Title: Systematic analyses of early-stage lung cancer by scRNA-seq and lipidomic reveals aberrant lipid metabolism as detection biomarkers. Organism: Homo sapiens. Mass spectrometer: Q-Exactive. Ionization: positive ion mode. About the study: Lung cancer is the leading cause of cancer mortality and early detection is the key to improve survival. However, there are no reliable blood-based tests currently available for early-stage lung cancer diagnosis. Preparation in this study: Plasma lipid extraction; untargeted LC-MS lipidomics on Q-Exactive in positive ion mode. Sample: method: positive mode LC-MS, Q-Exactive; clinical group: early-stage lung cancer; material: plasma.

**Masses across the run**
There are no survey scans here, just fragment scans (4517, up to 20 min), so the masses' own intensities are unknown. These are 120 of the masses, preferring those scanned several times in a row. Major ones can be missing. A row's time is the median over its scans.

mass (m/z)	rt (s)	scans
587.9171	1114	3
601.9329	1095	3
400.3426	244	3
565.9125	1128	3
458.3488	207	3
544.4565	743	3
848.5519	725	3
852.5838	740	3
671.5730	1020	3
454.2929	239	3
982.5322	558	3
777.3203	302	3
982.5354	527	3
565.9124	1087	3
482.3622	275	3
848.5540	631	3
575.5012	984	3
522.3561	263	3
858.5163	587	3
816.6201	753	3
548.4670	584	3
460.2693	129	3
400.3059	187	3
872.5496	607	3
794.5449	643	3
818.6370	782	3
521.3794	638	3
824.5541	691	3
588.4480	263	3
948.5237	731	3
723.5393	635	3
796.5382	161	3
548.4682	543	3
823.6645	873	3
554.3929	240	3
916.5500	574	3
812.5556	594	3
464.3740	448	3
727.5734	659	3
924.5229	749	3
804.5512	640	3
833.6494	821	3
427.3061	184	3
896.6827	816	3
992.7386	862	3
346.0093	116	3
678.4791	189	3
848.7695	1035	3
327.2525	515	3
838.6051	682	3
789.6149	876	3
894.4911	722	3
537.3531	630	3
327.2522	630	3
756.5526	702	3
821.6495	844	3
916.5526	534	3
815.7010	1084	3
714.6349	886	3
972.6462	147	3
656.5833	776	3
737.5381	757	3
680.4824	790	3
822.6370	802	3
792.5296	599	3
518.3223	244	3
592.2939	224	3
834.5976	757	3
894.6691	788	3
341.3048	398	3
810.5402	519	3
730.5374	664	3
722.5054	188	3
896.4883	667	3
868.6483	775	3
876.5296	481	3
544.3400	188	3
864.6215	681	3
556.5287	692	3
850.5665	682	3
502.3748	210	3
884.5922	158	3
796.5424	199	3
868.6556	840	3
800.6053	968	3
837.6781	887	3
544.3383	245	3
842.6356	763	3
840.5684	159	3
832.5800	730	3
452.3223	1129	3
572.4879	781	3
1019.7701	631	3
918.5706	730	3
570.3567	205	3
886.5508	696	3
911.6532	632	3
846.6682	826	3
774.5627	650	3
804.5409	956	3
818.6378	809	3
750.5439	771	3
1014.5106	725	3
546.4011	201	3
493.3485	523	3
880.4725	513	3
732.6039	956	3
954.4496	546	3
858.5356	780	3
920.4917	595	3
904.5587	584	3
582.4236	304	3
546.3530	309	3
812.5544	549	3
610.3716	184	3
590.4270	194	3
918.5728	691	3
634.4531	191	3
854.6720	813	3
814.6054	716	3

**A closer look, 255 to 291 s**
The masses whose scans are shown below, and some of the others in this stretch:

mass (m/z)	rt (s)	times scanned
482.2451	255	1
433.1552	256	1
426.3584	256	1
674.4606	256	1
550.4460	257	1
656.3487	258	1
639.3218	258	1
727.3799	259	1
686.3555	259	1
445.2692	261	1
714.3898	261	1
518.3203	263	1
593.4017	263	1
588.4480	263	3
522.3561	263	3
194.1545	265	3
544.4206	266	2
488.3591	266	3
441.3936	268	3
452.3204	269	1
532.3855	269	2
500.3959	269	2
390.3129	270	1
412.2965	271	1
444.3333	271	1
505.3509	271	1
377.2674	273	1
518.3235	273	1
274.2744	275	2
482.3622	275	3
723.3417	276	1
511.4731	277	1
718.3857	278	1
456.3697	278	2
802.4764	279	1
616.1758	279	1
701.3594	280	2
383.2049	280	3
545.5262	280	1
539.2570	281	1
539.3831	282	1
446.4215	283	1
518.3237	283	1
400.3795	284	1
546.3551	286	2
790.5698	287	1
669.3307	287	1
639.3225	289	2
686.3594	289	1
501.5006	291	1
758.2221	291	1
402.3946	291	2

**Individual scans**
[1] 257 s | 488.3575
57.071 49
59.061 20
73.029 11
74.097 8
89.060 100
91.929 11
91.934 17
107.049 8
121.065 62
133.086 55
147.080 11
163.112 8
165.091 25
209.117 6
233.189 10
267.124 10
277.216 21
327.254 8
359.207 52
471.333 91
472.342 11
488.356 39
Assigned product ions: 471.333 C26H47O7+, 359.207 C18H31O7+, 165.091 C10H13O2+, 147.080 C10H11O+, 121.065 C8H9O+, 57.071 C4H9+. Likely CC(C)(C)CC(C)(C)c1ccc(OCCOCCOCCOCCOCCOCCO)cc1 (C26H46O7, [M+NH4]+). (p = 0.75). Class: Benzene and substituted derivatives.
Chance of each structure for C26H46O7 [M+NH4]+:
  CC(C)(C)CC(C)(C)c1ccc(OCCOCCOCCOCCOCCOCCO)cc1, p=75%
  not listed, p=25%

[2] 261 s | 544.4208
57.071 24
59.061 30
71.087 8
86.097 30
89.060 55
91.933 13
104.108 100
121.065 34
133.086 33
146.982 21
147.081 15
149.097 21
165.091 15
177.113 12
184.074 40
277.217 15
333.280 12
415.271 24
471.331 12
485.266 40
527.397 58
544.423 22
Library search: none. No formula scored well. Mass differences fit NH3 to 527.397. By mass alone: 104.108 C5H14NO+, 89.060 C4H9O2+, 86.097 C5H12N+, 59.061 C2H7N2+, 57.071 C4H9+.

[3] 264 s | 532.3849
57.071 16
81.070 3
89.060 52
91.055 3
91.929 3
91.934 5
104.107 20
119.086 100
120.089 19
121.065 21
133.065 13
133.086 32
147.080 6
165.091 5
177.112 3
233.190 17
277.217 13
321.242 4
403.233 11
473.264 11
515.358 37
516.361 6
[M+NH4]+ of C28H50O8; best candidate, uncertain: CC(C)(C)CC(C)(C)c1ccc(OCCOCCOCCOCCOCCOCCOCCO)cc1. (p = 0.66). Class: Benzene and substituted derivatives. A better scan would help confirm this.
Chance of each structure for C28H50O8 [M+NH4]+:
  CC(C)(C)CC(C)(C)c1ccc(OCCOCCOCCOCCOCCOCCOCCO)cc1, p=66%
  CCCCCCCCc1ccc(OCCOCCOCCOCCOCCOCCOCCO)cc1, p=5%
  not listed, p=29%

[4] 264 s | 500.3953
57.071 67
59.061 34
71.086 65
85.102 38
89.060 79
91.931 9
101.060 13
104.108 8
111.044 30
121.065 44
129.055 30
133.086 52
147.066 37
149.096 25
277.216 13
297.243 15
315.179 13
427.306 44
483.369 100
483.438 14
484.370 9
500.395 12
Fragments: 483.369 C28H51O6+, 57.071 C4H9+. Best ion formula, uncertain: C28H54NO6+. (p = 0.57)

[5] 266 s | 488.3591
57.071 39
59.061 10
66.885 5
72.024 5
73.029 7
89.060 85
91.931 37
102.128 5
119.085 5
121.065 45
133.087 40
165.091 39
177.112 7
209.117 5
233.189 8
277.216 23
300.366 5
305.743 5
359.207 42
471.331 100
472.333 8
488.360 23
Fragments: 471.331 C26H47O7+, 121.065 C8H9O+. Likely CC(C)(C)CC(C)(C)c1ccc(OCCOCCOCCOCCOCCOCCO)cc1 (C26H46O7, [M+NH4]+). (p = 0.76). Class: Benzene and substituted derivatives.
Chance of each structure for C26H46O7 [M+NH4]+:
  CC(C)(C)CC(C)(C)c1ccc(OCCOCCOCCOCCOCCOCCO)cc1, p=76%
  not listed, p=24%

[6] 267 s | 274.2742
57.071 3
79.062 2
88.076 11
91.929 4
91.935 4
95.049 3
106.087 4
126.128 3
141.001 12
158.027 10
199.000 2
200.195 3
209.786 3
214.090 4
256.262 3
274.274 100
Ion formula C16H36NO2+; adduct and structure open.

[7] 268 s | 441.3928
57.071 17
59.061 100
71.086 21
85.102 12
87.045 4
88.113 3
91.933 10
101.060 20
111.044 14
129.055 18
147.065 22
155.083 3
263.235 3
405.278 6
Peaks explained: 147.065 C6H11O4+, 129.055 C6H9O3+, 101.060 C5H9O2+, 71.086 C5H11+. C27H53O4+; most likely C27H52O4 as [M+H]+. No structure assigned. (p = 0.89). Class: Fatty Acyls.
Chance of each structure for C27H52O4 [M+H]+:
  CCCCCCCCCCCCCOC(=O)CCCCC(=O)OCCCCCCCC (in silico), p=14%
  not listed, p=86%

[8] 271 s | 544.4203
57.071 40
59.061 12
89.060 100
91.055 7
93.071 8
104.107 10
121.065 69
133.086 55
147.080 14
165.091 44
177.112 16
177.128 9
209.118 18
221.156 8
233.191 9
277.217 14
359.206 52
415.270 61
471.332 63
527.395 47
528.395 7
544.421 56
Fragment formulas: 527.395 C30H55O7+, 471.332 C26H47O7+, 415.270 C22H39O7+, 359.206 C18H31O7+, 165.091 C10H13O2+, 121.065 C8H9O+. C30H58NO7+; most likely C30H54O7 as [M+NH4]+. No structure assigned. (p = 0.98) Class: Benzene and substituted derivatives.

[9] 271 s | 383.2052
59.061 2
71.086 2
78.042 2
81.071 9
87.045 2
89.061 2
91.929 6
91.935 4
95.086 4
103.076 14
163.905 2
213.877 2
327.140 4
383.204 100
Likely Tributyl citrate, CCCCOC(=O)CC(O)(CC(=O)OCCCC)C(=O)OCCCC (C18H32O7, [M+Na]+). (p = 0.72) Class: Carboxylic acids and derivatives. Another ion of the same compound would help confirm this.

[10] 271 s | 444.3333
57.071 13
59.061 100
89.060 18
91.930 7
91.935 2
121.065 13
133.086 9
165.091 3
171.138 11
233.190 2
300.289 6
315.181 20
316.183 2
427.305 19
Peaks explained: 427.305 C24H43O6+, 315.181 C16H27O6+. Ion formula C24H46NO6+; adduct and structure open.

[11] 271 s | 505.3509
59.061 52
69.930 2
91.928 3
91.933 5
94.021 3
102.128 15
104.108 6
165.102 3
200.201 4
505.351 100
Ion formula C28H50NaO6+; adduct and structure open. Another ion of the same compound would help confirm this.

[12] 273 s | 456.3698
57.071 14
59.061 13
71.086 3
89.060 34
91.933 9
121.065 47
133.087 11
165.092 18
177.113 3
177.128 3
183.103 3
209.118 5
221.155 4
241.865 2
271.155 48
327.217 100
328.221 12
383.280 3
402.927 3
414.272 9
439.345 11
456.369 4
Assigned ions: 327.217 C18H31O5+, 271.155 C14H23O5+. C26H50NO5+; most likely C26H46O5 as [M+NH4]+. No structure assigned. (p = 0.94) Class: Benzene and substituted derivatives.

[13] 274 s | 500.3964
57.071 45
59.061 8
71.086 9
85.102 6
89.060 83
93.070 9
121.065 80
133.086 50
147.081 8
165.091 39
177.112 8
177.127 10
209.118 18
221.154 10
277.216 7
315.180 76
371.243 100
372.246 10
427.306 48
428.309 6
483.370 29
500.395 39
Fragment formulas: 371.243 C20H35O6+, 315.180 C16H27O6+, 121.065 C8H9O+. C28H54NO6+; most likely C28H50O6 as [M+NH4]+. No structure assigned. (p = 0.98) Class: Benzene and substituted derivatives.

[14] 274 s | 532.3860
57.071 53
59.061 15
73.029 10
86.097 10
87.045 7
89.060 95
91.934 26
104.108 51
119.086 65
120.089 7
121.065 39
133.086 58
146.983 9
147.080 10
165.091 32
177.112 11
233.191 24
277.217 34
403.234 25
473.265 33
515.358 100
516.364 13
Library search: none. Tentative formulas, best first: C28H54NO8+, score 0.64. Under C28H54NO8+: assigned ions: 515.358 C28H51O8+, 119.086 C9H11+, 57.071 C4H9+.

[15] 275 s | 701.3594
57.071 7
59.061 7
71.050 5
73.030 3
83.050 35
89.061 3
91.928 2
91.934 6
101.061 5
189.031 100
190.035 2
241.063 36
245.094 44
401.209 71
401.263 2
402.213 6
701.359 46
Assigned ions: 401.209 C20H34O6P+, 245.094 C11H18O4P+, 241.063 C11H14O4P+, 189.031 C7H10O4P+. Best ion formula, uncertain: C35H59O10P2+. (p = 0.58).
Chance of each structure for C35H58O10P2 [M+H]+:
  COP(=O)(OCC(CO)(CO)COP(=O)(OC)Oc1ccc(C(C)(C)C)cc1C(C)(C)C)Oc1ccc(C(C)(C)C)cc1C(C)(C)C (in silico), p=14%
  not listed, p=86%

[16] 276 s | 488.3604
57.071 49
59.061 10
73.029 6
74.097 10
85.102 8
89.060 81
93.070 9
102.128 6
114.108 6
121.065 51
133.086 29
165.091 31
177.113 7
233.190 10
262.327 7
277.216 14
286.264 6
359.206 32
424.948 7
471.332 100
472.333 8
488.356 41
Assigned product ions: 471.332 C26H47O7+, 359.206 C18H31O7+, 121.065 C8H9O+, 57.071 C4H9+. Likely CC(C)(C)CC(C)(C)c1ccc(OCCOCCOCCOCCOCCOCCO)cc1 (C26H46O7, [M+NH4]+). (p = 0.76). Class: Benzene and substituted derivatives.
Chance of each structure for C26H46O7 [M+NH4]+:
  CC(C)(C)CC(C)(C)c1ccc(OCCOCCOCCOCCOCCOCCO)cc1, p=76%
  not listed, p=24%

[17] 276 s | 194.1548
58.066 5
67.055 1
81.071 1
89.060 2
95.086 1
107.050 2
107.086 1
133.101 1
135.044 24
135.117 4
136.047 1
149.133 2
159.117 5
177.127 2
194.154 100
Fragments: 177.127 C12H17O+, 159.117 C12H15+, 149.133 C11H17+, 135.117 C10H15+, 107.050 C7H7O+, 58.066 C3H8N+. C12H20NO+; most likely C12H19NO as [M+H]+. No structure assigned.

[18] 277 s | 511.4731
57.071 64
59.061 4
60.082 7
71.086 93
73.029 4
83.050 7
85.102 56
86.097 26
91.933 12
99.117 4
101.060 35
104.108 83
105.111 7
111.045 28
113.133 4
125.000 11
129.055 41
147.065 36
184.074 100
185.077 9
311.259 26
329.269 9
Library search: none. No formula scored well. By mass alone: 104.108 C5H14NO+, 86.097 C5H12N+, 85.102 C6H13+, 71.086 C5H11+, 57.071 C4H9+.

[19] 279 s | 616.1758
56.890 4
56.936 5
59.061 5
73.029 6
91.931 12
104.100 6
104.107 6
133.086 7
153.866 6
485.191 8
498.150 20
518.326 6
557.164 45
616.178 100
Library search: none. No formula scored well. By mass alone: 104.107 C5H14NO+, 73.029 C3H5O2+, 59.061 C2H7N2+.

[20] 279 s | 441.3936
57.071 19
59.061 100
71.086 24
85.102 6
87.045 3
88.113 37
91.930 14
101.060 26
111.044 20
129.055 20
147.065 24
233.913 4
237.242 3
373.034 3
Fragment formulas: 147.065 C6H11O4+, 129.055 C6H9O3+, 111.044 C6H7O2+, 101.060 C5H9O2+, 71.086 C5H11+, 57.071 C4H9+. C27H53O4+; most likely C27H52O4 as [M+H]+. No structure assigned. Some main peaks are unassigned, so the spectrum may be mixed.

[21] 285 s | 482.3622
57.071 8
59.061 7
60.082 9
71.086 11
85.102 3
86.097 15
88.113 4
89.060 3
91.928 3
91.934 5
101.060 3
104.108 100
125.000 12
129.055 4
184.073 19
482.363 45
Marker ions: 184.073 phosphocholine head group, 104.108 choline. [M+H]+ of LPC O-16:0, C24H52NO6P; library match, given at the level the spectrum supports. The spectrum gives chain length, not branching or attachment site. Compound class: ether lysophosphatidylcholine.

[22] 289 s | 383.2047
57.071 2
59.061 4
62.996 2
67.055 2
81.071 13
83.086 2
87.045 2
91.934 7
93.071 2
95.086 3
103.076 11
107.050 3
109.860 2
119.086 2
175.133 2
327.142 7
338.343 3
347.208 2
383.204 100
[M+Na]+ of C18H32O7; best candidate, uncertain: Tributyl citrate, CCCCOC(=O)CC(O)(CC(=O)OCCCC)C(=O)OCCCC. Another ion of the same compound would help confirm this. (p = 0.61)

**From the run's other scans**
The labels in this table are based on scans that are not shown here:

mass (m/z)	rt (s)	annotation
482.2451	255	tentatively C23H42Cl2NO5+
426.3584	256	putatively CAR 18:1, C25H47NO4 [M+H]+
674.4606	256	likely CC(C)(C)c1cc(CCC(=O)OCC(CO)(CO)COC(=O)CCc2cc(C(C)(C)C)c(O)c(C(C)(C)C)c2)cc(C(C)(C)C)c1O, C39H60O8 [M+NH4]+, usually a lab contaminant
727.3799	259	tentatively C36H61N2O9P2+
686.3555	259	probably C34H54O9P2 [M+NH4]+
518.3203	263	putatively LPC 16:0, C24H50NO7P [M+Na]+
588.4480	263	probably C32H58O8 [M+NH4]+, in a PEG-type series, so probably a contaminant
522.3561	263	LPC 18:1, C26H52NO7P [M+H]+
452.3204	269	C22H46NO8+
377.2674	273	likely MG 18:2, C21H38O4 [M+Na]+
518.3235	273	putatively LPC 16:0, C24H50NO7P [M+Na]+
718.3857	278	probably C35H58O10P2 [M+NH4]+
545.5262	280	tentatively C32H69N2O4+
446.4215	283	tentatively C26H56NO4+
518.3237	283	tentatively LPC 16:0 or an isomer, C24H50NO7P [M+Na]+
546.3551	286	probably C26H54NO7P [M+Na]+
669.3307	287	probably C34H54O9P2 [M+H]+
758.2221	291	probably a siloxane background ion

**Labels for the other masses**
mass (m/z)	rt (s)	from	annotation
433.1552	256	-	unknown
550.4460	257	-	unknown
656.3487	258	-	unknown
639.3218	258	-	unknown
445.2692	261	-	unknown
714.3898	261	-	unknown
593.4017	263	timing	probably [M+Na]+ of the molecule that gives 588.4480 (C32H58O8), in a PEG-type series, so probably a contaminant
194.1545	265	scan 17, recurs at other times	probably C12H19NO [M+H]+ (perhaps background, or a peak's tail)
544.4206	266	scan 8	probably C30H54O7 [M+NH4]+, in a PEG-type series, so probably a contaminant
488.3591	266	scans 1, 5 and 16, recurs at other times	likely CC(C)(C)CC(C)(C)c1ccc(OCCOCCOCCOCCOCCOCCO)cc1, C26H46O7 [M+NH4]+, usually a lab contaminant (perhaps background, or a peak's tail)
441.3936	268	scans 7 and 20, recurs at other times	probably C27H52O4 [M+H]+ (perhaps background, or a peak's tail)
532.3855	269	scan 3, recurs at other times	tentatively CC(C)(C)CC(C)(C)c1ccc(OCCOCCOCCOCCOCCOCCOCCO)cc1, C28H50O8 [M+NH4]+, usually a lab contaminant (perhaps background, or a peak's tail)
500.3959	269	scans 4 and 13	probably C28H50O6 [M+NH4]+, in a PEG-type series, so probably a contaminant
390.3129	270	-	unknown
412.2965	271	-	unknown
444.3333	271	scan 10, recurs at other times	probably C24H46NO6+ (perhaps background, or a peak's tail)
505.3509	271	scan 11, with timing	probably [M+Na]+ of the molecule that gives 500.3959 (C28H50O6), in a PEG-type series, so probably a contaminant
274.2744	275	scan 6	probably C16H36NO2+
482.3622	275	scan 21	putatively LPC O-16:0, C24H52NO6P [M+H]+
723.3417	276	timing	probably [M+Na]+ of the molecule that gives 718.3857 (C35H58O10P2)
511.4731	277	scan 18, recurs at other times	unknown (perhaps background, or a peak's tail)
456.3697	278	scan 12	probably C26H46O5 [M+NH4]+, in a PEG-type series, so probably a contaminant
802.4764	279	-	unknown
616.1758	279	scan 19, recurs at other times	unknown (perhaps background, or a peak's tail)
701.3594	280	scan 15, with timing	probably [M+H]+ of the molecule that gives 718.3857 (C35H58O10P2)
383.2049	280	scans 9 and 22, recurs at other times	likely Tributyl citrate, C18H32O7 [M+Na]+, usually a lab contaminant (perhaps background, or a peak's tail)
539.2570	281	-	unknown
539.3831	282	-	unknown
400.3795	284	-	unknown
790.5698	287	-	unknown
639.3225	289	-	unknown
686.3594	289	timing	probably [M+NH4]+ of the molecule that gives 669.3307 (C34H54O9P2)
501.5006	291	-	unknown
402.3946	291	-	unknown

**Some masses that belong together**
- At 263 s, 2 masses probably come from one molecule, C32H58O8, in a PEG-type series, so probably a contaminant: 588.4480 [M+NH4]+ and 593.4017 [M+Na]+.
- At 269 s, 2 masses probably come from one molecule, C28H50O6, in a PEG-type series, so probably a contaminant: 500.3959 [M+NH4]+ and 505.3509 [M+Na]+.
- At 278 s, 3 masses probably come from one molecule, C35H58O10P2: 718.3857 [M+NH4]+, 701.3594 [M+H]+ and 723.3417 [M+Na]+.
- At 287 s, 2 masses probably come from one molecule, C34H54O9P2: 669.3307 [M+H]+ and 686.3594 [M+NH4]+.